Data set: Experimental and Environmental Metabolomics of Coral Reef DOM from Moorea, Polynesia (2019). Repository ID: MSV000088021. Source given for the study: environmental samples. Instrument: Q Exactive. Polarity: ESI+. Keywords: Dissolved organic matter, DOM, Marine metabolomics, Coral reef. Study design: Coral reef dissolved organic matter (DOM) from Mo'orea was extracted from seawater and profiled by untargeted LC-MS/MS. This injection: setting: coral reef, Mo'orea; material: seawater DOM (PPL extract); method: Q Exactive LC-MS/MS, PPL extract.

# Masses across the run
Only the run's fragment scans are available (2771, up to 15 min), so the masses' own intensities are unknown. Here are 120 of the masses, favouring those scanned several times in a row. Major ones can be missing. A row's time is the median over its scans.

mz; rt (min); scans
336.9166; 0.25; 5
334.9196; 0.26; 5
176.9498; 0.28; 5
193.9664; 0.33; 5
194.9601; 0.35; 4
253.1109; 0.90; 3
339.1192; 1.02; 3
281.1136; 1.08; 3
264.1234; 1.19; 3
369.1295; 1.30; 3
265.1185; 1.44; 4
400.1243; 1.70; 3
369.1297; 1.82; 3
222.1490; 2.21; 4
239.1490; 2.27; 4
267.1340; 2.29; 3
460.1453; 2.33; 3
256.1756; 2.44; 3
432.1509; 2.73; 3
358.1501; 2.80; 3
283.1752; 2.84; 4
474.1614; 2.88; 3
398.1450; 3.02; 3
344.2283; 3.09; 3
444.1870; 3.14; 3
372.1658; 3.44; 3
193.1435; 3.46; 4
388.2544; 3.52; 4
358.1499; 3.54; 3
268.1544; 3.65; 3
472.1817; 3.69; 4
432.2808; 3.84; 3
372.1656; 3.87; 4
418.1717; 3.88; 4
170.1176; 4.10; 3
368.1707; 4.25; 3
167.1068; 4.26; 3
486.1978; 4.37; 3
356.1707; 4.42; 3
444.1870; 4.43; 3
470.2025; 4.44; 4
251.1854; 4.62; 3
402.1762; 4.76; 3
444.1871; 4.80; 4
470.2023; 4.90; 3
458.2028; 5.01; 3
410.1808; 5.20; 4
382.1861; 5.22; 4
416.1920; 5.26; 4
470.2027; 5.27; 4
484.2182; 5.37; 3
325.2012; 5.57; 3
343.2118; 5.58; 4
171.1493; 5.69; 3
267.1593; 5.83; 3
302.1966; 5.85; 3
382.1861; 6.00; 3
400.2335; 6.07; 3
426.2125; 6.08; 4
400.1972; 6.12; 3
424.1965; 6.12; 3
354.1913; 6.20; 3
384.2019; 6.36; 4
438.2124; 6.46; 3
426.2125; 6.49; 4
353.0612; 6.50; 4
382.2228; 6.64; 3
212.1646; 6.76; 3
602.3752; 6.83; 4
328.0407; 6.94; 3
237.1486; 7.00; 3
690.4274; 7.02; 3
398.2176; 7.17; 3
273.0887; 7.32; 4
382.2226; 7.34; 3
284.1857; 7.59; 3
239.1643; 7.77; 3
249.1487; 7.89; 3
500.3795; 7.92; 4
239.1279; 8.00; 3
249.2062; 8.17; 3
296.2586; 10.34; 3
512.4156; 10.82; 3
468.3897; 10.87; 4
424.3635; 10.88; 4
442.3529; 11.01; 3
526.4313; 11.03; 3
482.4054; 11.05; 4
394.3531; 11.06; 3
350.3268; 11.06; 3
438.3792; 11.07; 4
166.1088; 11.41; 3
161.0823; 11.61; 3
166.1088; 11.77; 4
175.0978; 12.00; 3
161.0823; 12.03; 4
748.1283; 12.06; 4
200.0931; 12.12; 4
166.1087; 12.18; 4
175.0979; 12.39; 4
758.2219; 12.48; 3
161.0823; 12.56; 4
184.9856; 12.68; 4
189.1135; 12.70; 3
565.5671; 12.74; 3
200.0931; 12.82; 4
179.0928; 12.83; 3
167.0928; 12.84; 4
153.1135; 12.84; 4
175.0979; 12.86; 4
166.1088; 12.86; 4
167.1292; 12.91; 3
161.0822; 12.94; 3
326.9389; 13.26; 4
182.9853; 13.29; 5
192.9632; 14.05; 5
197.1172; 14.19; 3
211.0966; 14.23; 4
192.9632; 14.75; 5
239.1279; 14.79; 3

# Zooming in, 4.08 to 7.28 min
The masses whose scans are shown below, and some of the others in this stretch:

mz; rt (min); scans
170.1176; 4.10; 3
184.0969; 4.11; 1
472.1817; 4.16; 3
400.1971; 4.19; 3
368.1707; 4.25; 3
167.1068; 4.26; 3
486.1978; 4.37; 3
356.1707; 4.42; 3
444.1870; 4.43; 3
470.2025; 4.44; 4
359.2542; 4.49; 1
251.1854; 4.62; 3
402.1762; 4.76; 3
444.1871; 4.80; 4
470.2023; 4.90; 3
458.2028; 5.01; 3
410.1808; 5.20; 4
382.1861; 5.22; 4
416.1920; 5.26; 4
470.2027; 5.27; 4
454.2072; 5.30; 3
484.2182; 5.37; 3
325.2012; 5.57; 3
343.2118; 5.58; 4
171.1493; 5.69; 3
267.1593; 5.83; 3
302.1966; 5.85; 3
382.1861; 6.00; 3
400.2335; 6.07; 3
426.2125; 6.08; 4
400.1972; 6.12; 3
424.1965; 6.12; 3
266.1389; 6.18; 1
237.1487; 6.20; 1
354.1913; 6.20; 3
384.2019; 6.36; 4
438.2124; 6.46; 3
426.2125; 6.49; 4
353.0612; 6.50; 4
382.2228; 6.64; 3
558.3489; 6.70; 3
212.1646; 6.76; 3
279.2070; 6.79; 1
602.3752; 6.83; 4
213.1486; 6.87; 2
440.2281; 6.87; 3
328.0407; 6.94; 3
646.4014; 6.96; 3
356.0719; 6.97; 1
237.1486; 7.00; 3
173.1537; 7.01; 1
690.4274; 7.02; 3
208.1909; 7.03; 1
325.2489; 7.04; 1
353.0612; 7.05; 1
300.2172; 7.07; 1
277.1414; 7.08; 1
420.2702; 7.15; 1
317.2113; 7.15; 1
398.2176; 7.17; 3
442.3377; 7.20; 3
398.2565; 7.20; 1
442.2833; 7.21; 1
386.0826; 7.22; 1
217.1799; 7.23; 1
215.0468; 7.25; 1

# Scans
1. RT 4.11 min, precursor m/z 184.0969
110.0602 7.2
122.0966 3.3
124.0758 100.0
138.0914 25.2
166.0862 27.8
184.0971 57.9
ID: Likely formula C9H13NO3 ([M+H]+, ion C9H14NO3+).
Structure candidates for C9H13NO3 [M+H]+, most likely first: CC1(C)OC(=O)C2C(=O)NCCC21 (0.07) | O=C(O)CC12CCCN1C(=O)CC2 (in silico) (0.04) | other (0.89)
Peaks: 110.0602 C6H8NO+ (loss of C3H6O2) | 124.0758 C7H10NO+ (loss of C2H4O2) | 138.0914 C8H12NO+ (loss of CH2O2) | 166.0862 C9H12NO2+ (loss of H2O) | 184.0971 precursor

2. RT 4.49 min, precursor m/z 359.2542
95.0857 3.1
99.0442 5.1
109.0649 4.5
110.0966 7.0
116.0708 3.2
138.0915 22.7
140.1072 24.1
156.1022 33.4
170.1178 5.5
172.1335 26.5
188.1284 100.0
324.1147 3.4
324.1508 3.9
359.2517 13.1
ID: Tentative formulas, best first: C18H35N2O5+, score 0.60. If right, neutral C18H34N2O5, [M+H]+. Under C18H35N2O5+: peaks explained: 188.1284 C9H18NO3+, 172.1335 C9H18NO2+, 170.1178 C9H16NO2+, 156.1022 C8H14NO2+, 140.1072 C8H14NO+, 138.0915 C8H12NO+, 110.0966 C7H12N+, 109.0649 C7H9O+, 99.0442 C5H7O2+.

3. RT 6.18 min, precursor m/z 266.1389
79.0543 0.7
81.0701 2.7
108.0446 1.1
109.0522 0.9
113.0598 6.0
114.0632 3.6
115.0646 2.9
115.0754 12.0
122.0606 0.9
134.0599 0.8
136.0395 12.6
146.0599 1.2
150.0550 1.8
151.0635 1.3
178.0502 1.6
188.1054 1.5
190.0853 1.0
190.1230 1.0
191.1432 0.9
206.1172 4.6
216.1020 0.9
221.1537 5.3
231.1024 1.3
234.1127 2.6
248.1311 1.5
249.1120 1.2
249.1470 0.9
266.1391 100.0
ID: The ion is C14H20NO4+.
Peaks: 79.0543 C6H7+ (loss of C8H13NO4) | 81.0701 C6H9+ (loss of C8H11NO4) | 108.0446 C6H6NO+ (loss of C8H14O3) | 113.0598 C6H9O2+ (loss of C8H11NO2) | 115.0754 C6H11O2+ (loss of C8H9NO2) | 122.0606 C7H8NO+ (loss of C7H12O3) | 134.0599 C8H8NO+ (loss of C6H12O3) | 136.0395 C7H6NO2+ (loss of C7H14O2) | 146.0599 C9H8NO+ (loss of C5H12O3) | 150.0550 C8H8NO2+ (loss of C6H12O2) | 151.0635 C8H9NO2+• | 178.0502 C9H8NO3+ (loss of C5H12O) | 190.1230 C12H16NO+ (loss of C2H4O3) | 191.1432 C13H19O+ (loss of CHNO3) | 206.1172 C12H16NO2+ (loss of C2H4O2) | 216.1020 C13H14NO2+ | 231.1024 C14H15O3+ (loss of H2O + NH3) | 234.1127 C13H16NO3+ (loss of CH4O) | 249.1120 C14H17O4+ (loss of NH3) | 266.1391 precursor

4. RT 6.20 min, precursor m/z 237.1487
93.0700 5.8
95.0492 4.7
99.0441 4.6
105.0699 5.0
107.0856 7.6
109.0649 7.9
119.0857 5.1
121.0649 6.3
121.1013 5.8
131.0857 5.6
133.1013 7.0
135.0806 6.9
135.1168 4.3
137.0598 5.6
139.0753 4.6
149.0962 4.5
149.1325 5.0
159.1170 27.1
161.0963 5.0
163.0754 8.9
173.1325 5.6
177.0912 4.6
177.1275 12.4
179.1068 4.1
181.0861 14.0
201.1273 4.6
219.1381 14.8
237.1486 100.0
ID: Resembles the [M+H]+ spectrum of parthenolide (C=C1C(=O)OC2C1CCC(C)=CCCC1(C)OC21, m/z 249.1485); the precursor differs by -C. So [M+H]+ of C14H20O3. The scaffold is a hypothesis.
Peaks: 93.0700 C7H9+ (loss of C7H12O3) | 105.0699 C8H9+ (loss of C6H12O3) | 107.0856 C8H11+ (loss of C6H10O3) | 109.0649 C7H9O+ (loss of C7H12O2) | 119.0857 C9H11+ (loss of C5H10O3) | 121.0649 C8H9O+ (loss of C6H12O2) | 121.1013 C9H13+ (loss of C5H8O3) | 131.0857 C10H11+ (loss of C4H10O3) | 133.1013 C10H13+ (loss of C4H8O3) | 135.0806 C9H11O+ (loss of C5H10O2) | 135.1168 C10H15+ (loss of C4H6O3) | 137.0598 C8H9O2+ (loss of C6H12O) | 139.0753 C8H11O2+ (loss of C6H10O) | 149.0962 C10H13O+ (loss of C4H8O2) | 149.1325 C11H17+ (loss of C3H4O3) | 159.1170 C12H15+ (loss of C2H6O3) | 161.0963 C11H13O+ (loss of C3H8O2) | 163.0754 C10H11O2+ (loss of C4H10O) | 173.1325 C13H17+ (loss of CH2O2 + H2O) | 177.0912 C11H13O2+ (loss of C3H8O) | 177.1275 C12H17O+ (loss of C2H4O2) | 179.1068 C11H15O2+ (loss of C3H6O) | 201.1273 C14H17O+ (loss of 2 H2O) | 219.1381 C14H19O2+ (loss of H2O) | 237.1486 precursor

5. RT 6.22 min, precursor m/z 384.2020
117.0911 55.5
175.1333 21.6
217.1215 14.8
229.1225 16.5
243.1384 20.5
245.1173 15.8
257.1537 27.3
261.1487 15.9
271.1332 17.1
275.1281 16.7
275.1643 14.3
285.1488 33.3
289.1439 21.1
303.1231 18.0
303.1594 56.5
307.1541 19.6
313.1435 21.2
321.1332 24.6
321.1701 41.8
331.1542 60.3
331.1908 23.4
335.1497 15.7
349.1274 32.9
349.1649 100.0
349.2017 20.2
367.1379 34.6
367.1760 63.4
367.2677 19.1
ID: Likely formula C19H26O7 ([M+NH4]+, ion C19H30NO7+).
Peaks: 117.0911 C6H13O2+ | 175.1333 C9H19O3+ | 217.1215 C14H17O2+ (loss of C5H13NO5) | 243.1384 C16H19O2+ | 257.1537 C17H21O2+ | 261.1487 C16H21O3+ (loss of C3H9NO4) | 271.1332 C17H19O3+ | 275.1281 C16H19O4+ | 275.1643 C17H23O3+ (loss of C2H7NO4) | 285.1488 C18H21O3+ | 289.1439 C17H21O4+ | 303.1231 C17H19O5+ | 303.1594 C18H23O4+ | 307.1541 C17H23O5+ (loss of C2H7NO2) | 313.1435 C19H21O4+ | 321.1332 C17H21O6+ | 321.1701 C18H25O5+ (loss of CH5NO2) | 331.1542 C19H23O5+ (loss of 2 H2O + NH3) | 335.1497 C18H23O6+ | 349.1649 C19H25O6+ (loss of H2O + NH3) | 367.1760 C19H27O7+ (loss of NH3)

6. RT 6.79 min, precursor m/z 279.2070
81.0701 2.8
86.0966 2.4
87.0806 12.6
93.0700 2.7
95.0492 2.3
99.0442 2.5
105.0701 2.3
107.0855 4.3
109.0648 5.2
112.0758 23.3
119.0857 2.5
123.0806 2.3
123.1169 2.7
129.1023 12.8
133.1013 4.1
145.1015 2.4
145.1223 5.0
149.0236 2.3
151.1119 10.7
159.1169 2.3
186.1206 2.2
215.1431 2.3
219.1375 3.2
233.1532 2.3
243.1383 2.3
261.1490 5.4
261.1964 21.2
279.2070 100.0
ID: Ion C16H27N2O2+; neutral C16H26N2O2, RDBE 5; structure open.
Peaks: 81.0701 C6H9+ (loss of C10H18N2O2) | 86.0966 C5H12N+ (loss of C11H15NO2) | 87.0806 C5H11O+ (loss of C11H16N2O) | 93.0700 C7H9+ (loss of C9H18N2O2) | 95.0492 C6H7O+ (loss of C10H20N2O) | 99.0442 C5H7O2+ (loss of C11H20N2) | 105.0701 C8H9+ (loss of C8H18N2O2) | 107.0855 C8H11+ (loss of C8H16N2O2) | 109.0648 C7H9O+ (loss of C9H18N2O) | 112.0758 C6H10NO+ (loss of C10H17NO) | 119.0857 C9H11+ (loss of C7H16N2O2) | 123.0806 C8H11O+ (loss of C8H16N2O) | 123.1169 C9H15+ (loss of C7H12N2O2) | 129.1023 C6H13N2O+ (loss of C10H14O) | 133.1013 C10H13+ (loss of C6H14N2O2) | 145.1015 C11H13+ (loss of C5H14N2O2) | 145.1223 C8H17O2+ (loss of C8H10N2) | 151.1119 C10H15O+ (loss of C6H12N2O) | 159.1169 C12H15+ (loss of C4H12N2O2) | 215.1431 C15H19O+ | 219.1375 C14H19O2+ (loss of C2H8N2) | 233.1532 C15H21O2+ (loss of CH6N2) | 261.1964 C16H25N2O+ (loss of H2O) | 279.2070 precursor

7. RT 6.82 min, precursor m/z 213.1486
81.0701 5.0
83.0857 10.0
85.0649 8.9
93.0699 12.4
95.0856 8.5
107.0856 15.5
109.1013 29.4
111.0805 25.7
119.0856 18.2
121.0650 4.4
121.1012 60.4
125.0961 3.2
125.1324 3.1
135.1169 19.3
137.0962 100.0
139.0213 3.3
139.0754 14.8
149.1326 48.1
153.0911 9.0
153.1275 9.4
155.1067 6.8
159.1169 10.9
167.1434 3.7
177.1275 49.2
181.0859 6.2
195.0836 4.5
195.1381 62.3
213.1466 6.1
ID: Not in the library, but it fragments like gamma-Decalactone (CCCCCCC1CCC(=O)O1) offset by +42.0106 = +C2H2O. Ion C12H21O3+, neutral C12H20O3. Treat the relationship as a lead only.
Peaks: 81.0701 C6H9+ (loss of C6H12O3) | 83.0857 C6H11+ (loss of C6H10O3) | 85.0649 C5H9O+ (loss of C7H12O2) | 93.0699 C7H9+ (loss of C5H12O3) | 95.0856 C7H11+ (loss of C5H10O3) | 107.0856 C8H11+ (loss of C4H10O3) | 109.1013 C8H13+ (loss of C4H8O3) | 111.0805 C7H11O+ (loss of C5H10O2) | 119.0856 C9H11+ | 125.0961 C8H13O+ (loss of C4H8O2) | 135.1169 C10H15+ (loss of C2H6O3) | 137.0962 C9H13O+ (loss of C3H8O2) | 139.0754 C8H11O2+ (loss of C4H10O) | 153.0911 C9H13O2+ (loss of C3H8O) | 153.1275 C10H17O+ (loss of C2H4O2) | 155.1067 C9H15O2+ (loss of C3H6O) | 177.1275 C12H17O+ (loss of 2 H2O) | 195.1381 C12H19O2+ (loss of H2O) | 213.1466 precursor

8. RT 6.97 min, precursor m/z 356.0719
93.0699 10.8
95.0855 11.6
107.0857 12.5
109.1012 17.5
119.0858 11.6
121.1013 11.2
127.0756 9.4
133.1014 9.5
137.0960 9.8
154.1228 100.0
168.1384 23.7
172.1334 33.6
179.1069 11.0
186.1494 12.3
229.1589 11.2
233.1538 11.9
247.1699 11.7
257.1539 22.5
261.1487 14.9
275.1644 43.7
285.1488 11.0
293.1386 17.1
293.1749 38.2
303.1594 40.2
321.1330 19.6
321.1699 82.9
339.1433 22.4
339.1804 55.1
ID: Fragments with one fitting formula: 154.1228 C9H16NO+, 137.0960 C9H13O+, 133.1014 C10H13+, 127.0756 C7H11O2+, 121.1013 C9H13+, 119.0858 C9H11+, 109.1012 C8H13+, 107.0857 C8H11+, 95.0855 C7H11+, 93.0699 C7H9+.

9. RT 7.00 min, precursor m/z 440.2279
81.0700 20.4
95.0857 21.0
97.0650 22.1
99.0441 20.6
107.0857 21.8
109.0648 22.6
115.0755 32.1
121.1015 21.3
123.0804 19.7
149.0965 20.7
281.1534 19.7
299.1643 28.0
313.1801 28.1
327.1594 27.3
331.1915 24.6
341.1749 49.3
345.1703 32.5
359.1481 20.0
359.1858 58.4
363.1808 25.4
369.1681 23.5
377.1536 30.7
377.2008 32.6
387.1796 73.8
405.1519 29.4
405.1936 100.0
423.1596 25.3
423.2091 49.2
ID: Likely formula C22H30O8 ([M+NH4]+, ion C22H34NO8+).
Peaks: 81.0700 C6H9+ | 95.0857 C7H11+ | 97.0650 C6H9O+ | 99.0441 C5H7O2+ | 107.0857 C8H11+ | 109.0648 C7H9O+ | 115.0755 C6H11O2+ | 121.1015 C9H13+ | 123.0804 C8H11O+ | 149.0965 C10H13O+ | 281.1534 C19H21O2+ | 299.1643 C19H23O3+ | 313.1801 C20H25O3+ | 327.1594 C20H23O4+ | 331.1915 C20H27O4+ (loss of C2H7NO4) | 341.1749 C21H25O4+ | 345.1703 C20H25O5+ | 359.1858 C21H27O5+ | 363.1808 C20H27O6+ (loss of C2H7NO2) | 387.1796 C22H27O6+ (loss of 2 H2O + NH3)

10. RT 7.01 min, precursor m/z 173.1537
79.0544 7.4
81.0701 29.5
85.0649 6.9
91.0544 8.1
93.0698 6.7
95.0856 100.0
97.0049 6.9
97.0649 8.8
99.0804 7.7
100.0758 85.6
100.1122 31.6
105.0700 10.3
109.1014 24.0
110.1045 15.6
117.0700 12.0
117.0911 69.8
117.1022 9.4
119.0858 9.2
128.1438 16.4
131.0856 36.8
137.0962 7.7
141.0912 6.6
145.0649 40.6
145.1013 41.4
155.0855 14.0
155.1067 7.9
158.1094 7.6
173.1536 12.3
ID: Likely formula C10H20O2 ([M+H]+, ion C10H21O2+).

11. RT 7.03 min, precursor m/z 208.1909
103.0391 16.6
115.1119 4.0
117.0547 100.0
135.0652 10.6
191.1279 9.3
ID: Tentative composition C10H26NO3+. A better scan would help confirm this. Some main peaks are unassigned, so the spectrum may be mixed.

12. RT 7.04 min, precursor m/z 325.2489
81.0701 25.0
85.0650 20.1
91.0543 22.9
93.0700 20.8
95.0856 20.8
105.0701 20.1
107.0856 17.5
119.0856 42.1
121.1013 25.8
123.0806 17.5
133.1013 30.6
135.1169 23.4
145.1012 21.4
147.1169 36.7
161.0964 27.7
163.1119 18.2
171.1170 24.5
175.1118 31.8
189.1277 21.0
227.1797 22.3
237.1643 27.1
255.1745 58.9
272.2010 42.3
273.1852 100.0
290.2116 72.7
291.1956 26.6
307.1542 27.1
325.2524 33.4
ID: Likely formula C18H32N2O3 ([M+H]+, ion C18H33N2O3+). A better scan would help confirm this.
Peaks: 81.0701 C6H9+ | 85.0650 C5H9O+ | 91.0543 C7H7+ | 93.0700 C7H9+ | 95.0856 C7H11+ | 105.0701 C8H9+ | 107.0856 C8H11+ | 119.0856 C9H11+ | 121.1013 C9H13+ | 123.0806 C8H11O+ | 133.1013 C10H13+ (loss of C8H20N2O3) | 135.1169 C10H15+ (loss of C8H18N2O3) | 145.1012 C11H13+ | 147.1169 C11H15+ (loss of C7H18N2O3) | 161.0964 C11H13O+ | 163.1119 C11H15O+ (loss of C7H18N2O2) | 171.1170 C13H15+ | 175.1118 C12H15O+ | 227.1797 C17H23+ | 272.2010 C18H26NO+ (loss of 2 H2O + NH3) | 290.2116 C18H28NO2+ (loss of H2O + NH3) | 325.2524 precursor

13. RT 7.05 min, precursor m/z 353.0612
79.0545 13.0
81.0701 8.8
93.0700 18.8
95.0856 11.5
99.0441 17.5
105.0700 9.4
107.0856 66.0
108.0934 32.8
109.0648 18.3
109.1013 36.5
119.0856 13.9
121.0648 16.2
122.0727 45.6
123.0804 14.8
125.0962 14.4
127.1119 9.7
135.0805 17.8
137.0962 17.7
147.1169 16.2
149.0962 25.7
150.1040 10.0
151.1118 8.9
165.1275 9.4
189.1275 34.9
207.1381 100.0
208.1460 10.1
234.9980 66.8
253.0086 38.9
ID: Fragments with one fitting formula: 151.1118 C10H15O+, 149.0962 C10H13O+, 147.1169 C11H15+, 137.0962 C9H13O+, 135.0805 C9H11O+, 127.1119 C8H15O+, 125.0962 C8H13O+, 123.0804 C8H11O+, 121.0648 C8H9O+, 119.0856 C9H11+, 109.1013 C8H13+, 109.0648 C7H9O+, 107.0856 C8H11+, 105.0700 C8H9+, 99.0441 C5H7O2+, 95.0856 C7H11+, 93.0700 C7H9+, 81.0701 C6H9+, 79.0545 C6H7+.

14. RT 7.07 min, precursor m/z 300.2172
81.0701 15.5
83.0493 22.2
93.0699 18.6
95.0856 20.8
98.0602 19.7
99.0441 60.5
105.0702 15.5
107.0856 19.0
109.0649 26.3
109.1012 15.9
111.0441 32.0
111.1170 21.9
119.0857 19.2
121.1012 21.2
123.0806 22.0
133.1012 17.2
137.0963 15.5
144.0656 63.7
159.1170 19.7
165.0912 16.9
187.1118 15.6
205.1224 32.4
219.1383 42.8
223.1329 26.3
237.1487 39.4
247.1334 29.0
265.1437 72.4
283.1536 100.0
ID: Tentative composition C16H30NO4+. A better scan would help confirm this.
Peaks: 81.0701 C6H9+ | 83.0493 C5H7O+ | 93.0699 C7H9+ | 95.0856 C7H11+ | 99.0441 C5H7O2+ | 105.0702 C8H9+ | 107.0856 C8H11+ (loss of C8H19NO4) | 109.0649 C7H9O+ (loss of C9H21NO3) | 109.1012 C8H13+ (loss of C8H17NO4) | 111.0441 C6H7O2+ (loss of C10H23NO2) | 111.1170 C8H15+ (loss of C8H15NO4) | 119.0857 C9H11+ | 121.1012 C9H13+ (loss of C7H17NO4) | 123.0806 C8H11O+ (loss of C8H19NO3) | 133.1012 C10H13+ | 137.0963 C9H13O+ (loss of C7H17NO3) | 159.1170 C12H15+ | 165.0912 C10H13O2+ | 187.1118 C13H15O+ | 205.1224 C13H17O2+ | 219.1383 C14H19O2+ | 223.1329 C13H19O3+ | 237.1487 C14H21O3+

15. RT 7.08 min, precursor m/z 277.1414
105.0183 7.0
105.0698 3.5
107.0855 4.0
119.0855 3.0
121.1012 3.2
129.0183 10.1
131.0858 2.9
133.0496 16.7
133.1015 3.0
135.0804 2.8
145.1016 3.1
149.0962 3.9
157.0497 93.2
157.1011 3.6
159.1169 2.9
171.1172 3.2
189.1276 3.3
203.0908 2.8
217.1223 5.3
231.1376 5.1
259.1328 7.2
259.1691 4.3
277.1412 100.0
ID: Likely formula C14H22O4 ([M+Na]+, ion C14H22NaO4+). A better scan would help confirm this.
Peaks: 105.0183 C3H5O4+ (loss of C11H17Na) | 107.0855 C8H11+ (loss of C6H11NaO4) | 129.0183 C5H5O4+ (loss of C9H17Na) | 133.0496 C5H9O4+ (loss of C9H13Na) | 149.0962 C10H13O+ (loss of C4H9NaO3) | 157.0497 C7H9O4+ (loss of C7H13Na) | 217.1223 C14H17O2+ | 277.1412 precursor

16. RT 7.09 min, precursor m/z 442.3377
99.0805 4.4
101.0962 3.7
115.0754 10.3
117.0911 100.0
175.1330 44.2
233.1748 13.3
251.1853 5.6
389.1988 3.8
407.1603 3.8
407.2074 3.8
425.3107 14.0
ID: [M+NH4]+ of C21H44O8, probably PPG (7), CC(O)COC(C)COC(C)COC(C)COC(C)COC(C)COC(C)CO. Likely class: Organooxygen compounds.
Structure candidates for C21H44O8 [M+NH4]+, most likely first: PPG (7), CC(O)COC(C)COC(C)COC(C)COC(C)COC(C)COC(C)CO (0.74) | CC(O)COCC(C)OCC(C)OCC(C)OCC(C)OCC(C)OCC(C)O (0.04) | other (0.22)
Peaks: 99.0805 C6H11O+ | 115.0754 C6H11O2+ | 117.0911 C6H13O2+ | 175.1330 C9H19O3+ | 233.1748 C12H25O4+ | 251.1853 C12H27O5+ (loss of C9H21NO3) | 425.3107 C21H45O8+ (loss of NH3)

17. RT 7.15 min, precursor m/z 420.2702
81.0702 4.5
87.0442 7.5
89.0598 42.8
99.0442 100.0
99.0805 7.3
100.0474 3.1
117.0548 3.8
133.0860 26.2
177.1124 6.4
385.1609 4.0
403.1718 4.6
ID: Fragments with one fitting formula: 133.0860 C6H13O3+, 99.0805 C6H11O+, 99.0442 C5H7O2+, 89.0598 C4H9O2+, 87.0442 C4H7O2+.

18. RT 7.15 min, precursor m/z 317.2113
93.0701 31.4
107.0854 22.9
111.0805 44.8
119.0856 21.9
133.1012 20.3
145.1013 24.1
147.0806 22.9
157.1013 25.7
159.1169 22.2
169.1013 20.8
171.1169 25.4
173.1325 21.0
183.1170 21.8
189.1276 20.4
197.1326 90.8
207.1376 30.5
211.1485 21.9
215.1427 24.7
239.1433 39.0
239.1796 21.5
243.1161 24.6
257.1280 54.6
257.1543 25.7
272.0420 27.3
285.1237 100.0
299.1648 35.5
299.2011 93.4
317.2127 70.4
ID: The ion is C20H29O3+.
Peaks: 93.0701 C7H9+ | 107.0854 C8H11+ | 111.0805 C7H11O+ | 119.0856 C9H11+ (loss of C11H18O3) | 133.1012 C10H13+ (loss of C10H16O3) | 145.1013 C11H13+ (loss of C9H16O3) | 147.0806 C10H11O+ (loss of C10H18O2) | 157.1013 C12H13+ (loss of C8H16O3) | 159.1169 C12H15+ (loss of C8H14O3) | 169.1013 C13H13+ (loss of C7H16O3) | 171.1169 C13H15+ (loss of C7H14O3) | 173.1325 C13H17+ (loss of C7H12O3) | 183.1170 C14H15+ (loss of C6H14O3) | 189.1276 C13H17O+ (loss of C7H12O2) | 197.1326 C15H17+ (loss of C5H12O3) | 207.1376 C13H19O2+ (loss of C7H10O) | 211.1485 C16H19+ (loss of C4H10O3) | 215.1427 C15H19O+ (loss of C5H10O2) | 239.1433 C17H19O+ | 239.1796 C18H23+ (loss of C2H6O3) | 257.1543 C17H21O2+ (loss of C3H8O) | 299.2011 C20H27O2+ (loss of H2O) | 317.2127 precursor

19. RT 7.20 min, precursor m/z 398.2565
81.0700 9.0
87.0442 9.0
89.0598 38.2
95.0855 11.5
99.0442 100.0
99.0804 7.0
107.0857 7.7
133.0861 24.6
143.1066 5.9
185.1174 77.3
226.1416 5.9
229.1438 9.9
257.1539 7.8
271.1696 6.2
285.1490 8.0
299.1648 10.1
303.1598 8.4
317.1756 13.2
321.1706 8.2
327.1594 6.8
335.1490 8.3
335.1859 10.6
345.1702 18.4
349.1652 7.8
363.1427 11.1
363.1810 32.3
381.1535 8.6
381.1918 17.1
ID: Fragments with one fitting formula: 143.1066 C8H15O2+, 133.0861 C6H13O3+, 107.0857 C8H11+, 99.0804 C6H11O+, 99.0442 C5H7O2+, 95.0855 C7H11+, 89.0598 C4H9O2+, 87.0442 C4H7O2+, 81.0700 C6H9+.

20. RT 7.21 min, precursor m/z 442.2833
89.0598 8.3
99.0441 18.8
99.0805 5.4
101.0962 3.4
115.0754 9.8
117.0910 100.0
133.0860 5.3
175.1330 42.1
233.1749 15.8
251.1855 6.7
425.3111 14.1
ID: Tentative composition C20H44NO7S+. This ion alone may not settle the call.
Peaks: 89.0598 C4H9O2+ | 99.0441 C5H7O2+ | 99.0805 C6H11O+ | 115.0754 C6H11O2+ | 117.0910 C6H13O2+ | 133.0860 C6H13O3+ | 175.1330 C9H19O3+ | 233.1749 C12H25O4+ | 251.1855 C12H27O5+ (loss of C8H17NO2S)

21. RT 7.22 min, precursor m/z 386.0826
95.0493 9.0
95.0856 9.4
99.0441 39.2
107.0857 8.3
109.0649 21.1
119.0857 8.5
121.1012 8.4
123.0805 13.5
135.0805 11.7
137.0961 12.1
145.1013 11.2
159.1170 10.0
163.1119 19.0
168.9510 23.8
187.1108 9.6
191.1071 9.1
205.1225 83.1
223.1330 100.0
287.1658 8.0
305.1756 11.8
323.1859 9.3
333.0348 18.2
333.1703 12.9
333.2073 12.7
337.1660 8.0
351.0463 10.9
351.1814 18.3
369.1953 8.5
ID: Precursor loses H2O + NH3 to 351.0463. Fragments with one fitting formula: 163.1119 C11H15O+, 159.1170 C12H15+, 145.1013 C11H13+, 137.0961 C9H13O+, 135.0805 C9H11O+, 123.0805 C8H11O+, 121.1012 C9H13+, 119.0857 C9H11+, 109.0649 C7H9O+, 107.0857 C8H11+, 99.0441 C5H7O2+, 95.0856 C7H11+, 95.0493 C6H7O+. Tentative formulas, best first: C10H22NNaO11P+, score 0.14.

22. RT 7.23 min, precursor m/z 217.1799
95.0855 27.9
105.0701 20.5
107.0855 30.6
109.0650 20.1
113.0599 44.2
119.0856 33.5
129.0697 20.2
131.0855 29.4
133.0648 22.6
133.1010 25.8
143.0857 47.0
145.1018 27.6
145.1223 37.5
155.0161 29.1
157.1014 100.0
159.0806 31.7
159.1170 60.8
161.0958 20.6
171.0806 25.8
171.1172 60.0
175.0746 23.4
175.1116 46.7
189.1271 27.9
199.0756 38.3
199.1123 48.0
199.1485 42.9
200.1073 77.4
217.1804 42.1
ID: Likely formula C12H24O3 ([M+H]+, ion C12H25O3+). Some main peaks are unassigned, so the spectrum may be mixed.

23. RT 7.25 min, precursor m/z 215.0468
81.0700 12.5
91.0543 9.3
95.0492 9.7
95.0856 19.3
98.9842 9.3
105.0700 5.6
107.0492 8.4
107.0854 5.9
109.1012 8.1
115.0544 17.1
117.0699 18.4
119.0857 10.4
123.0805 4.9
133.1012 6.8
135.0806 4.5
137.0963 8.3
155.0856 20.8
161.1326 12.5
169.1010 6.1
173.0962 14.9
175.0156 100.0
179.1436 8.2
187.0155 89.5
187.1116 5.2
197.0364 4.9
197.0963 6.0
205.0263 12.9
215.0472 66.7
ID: Likely formula C9H11O4P ([M+H]+, ion C9H12O4P+).
Peaks: 81.0700 C6H9+ (loss of C3H3O4P) | 91.0543 C7H7+ (loss of C2H5O4P) | 95.0492 C6H7O+ (loss of C3H5O3P) | 95.0856 C7H11+ (loss of C2HO4P) | 98.9842 H4O4P+ (loss of C9H8) | 105.0700 C8H9+ (loss of CH3O4P) | 107.0492 C7H7O+ (loss of C2H5O3P) | 107.0854 C8H11+ (loss of CHO4P) | 115.0544 C9H7+ | 117.0699 C9H9+ (loss of H3PO4) | 119.0857 C9H11+ (loss of HO4P) | 123.0805 C8H11O+ (loss of CHO3P) | 135.0806 C9H11O+ (loss of HPO3) | 175.0156 C6H8O4P+ (loss of C3H4) | 187.0155 C7H8O4P+ (loss of C2H4) | 197.0364 C9H10O3P+ (loss of H2O) | 215.0472 precursor

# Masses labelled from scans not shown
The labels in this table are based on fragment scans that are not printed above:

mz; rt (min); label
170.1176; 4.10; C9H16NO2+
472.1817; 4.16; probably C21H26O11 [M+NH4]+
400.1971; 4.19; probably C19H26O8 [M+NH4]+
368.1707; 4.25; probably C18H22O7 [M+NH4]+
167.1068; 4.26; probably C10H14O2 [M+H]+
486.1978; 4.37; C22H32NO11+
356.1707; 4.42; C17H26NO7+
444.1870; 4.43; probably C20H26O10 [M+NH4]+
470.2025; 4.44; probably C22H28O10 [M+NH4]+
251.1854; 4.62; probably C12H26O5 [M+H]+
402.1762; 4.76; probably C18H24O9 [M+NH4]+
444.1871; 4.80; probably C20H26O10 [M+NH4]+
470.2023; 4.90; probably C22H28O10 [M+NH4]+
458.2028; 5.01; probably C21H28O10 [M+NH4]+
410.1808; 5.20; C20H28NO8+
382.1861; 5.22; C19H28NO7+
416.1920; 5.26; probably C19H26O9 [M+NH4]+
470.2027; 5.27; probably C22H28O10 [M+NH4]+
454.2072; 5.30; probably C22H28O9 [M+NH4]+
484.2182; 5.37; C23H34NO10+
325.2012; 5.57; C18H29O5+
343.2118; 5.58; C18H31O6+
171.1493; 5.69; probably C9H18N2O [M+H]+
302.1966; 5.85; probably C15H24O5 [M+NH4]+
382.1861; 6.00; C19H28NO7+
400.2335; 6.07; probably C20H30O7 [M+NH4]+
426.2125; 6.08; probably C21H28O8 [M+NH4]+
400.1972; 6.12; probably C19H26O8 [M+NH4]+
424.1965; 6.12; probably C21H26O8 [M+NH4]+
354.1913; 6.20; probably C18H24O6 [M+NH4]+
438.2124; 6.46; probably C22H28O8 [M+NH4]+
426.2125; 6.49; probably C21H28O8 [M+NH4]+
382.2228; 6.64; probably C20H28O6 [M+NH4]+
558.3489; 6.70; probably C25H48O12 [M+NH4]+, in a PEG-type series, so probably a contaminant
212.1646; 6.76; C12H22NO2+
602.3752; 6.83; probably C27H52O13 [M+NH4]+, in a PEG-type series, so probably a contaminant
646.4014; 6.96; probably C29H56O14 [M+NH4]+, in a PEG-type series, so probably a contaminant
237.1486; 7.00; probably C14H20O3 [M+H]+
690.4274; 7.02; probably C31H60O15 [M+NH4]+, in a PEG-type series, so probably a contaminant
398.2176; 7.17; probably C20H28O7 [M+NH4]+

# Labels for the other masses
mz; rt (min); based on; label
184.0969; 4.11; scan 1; probably C9H13NO3 [M+H]+
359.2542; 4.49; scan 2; unknown
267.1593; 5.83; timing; probably [M+H-H2O]+ of the molecule that gives 302.1966 (C15H24O5)
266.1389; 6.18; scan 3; C14H20NO4+
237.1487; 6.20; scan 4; probably C14H20O3 [M+H]+
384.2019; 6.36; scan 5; probably C19H26O7 [M+NH4]+
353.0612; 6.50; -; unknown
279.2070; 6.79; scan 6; C16H27N2O2+
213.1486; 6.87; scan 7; C12H21O3+
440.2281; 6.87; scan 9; probably C22H30O8 [M+NH4]+
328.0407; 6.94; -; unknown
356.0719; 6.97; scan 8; unknown
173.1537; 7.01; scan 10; probably C10H20O2 [M+H]+
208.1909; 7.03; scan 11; tentatively C10H26NO3+ (the spectrum may be mixed)
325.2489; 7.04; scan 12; probably C18H32N2O3 [M+H]+
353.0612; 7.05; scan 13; unknown
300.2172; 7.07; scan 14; tentatively C16H30NO4+
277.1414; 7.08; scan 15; probably C14H22O4 [M+Na]+
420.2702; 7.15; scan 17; unknown
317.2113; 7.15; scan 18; C20H29O3+
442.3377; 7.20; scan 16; likely PPG (7), C21H44O8 [M+NH4]+, usually a lab contaminant
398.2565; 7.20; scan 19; unknown
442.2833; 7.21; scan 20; tentatively C20H44NO7S+
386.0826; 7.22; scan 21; unknown
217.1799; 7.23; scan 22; probably C12H24O3 [M+H]+ (the spectrum may be mixed)
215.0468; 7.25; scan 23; probably C9H11O4P [M+H]+

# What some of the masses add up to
- At 5.85 min, 2 masses probably come from one molecule, C15H24O5: 302.1966 [M+NH4]+ and 267.1593 [M+H-H2O]+.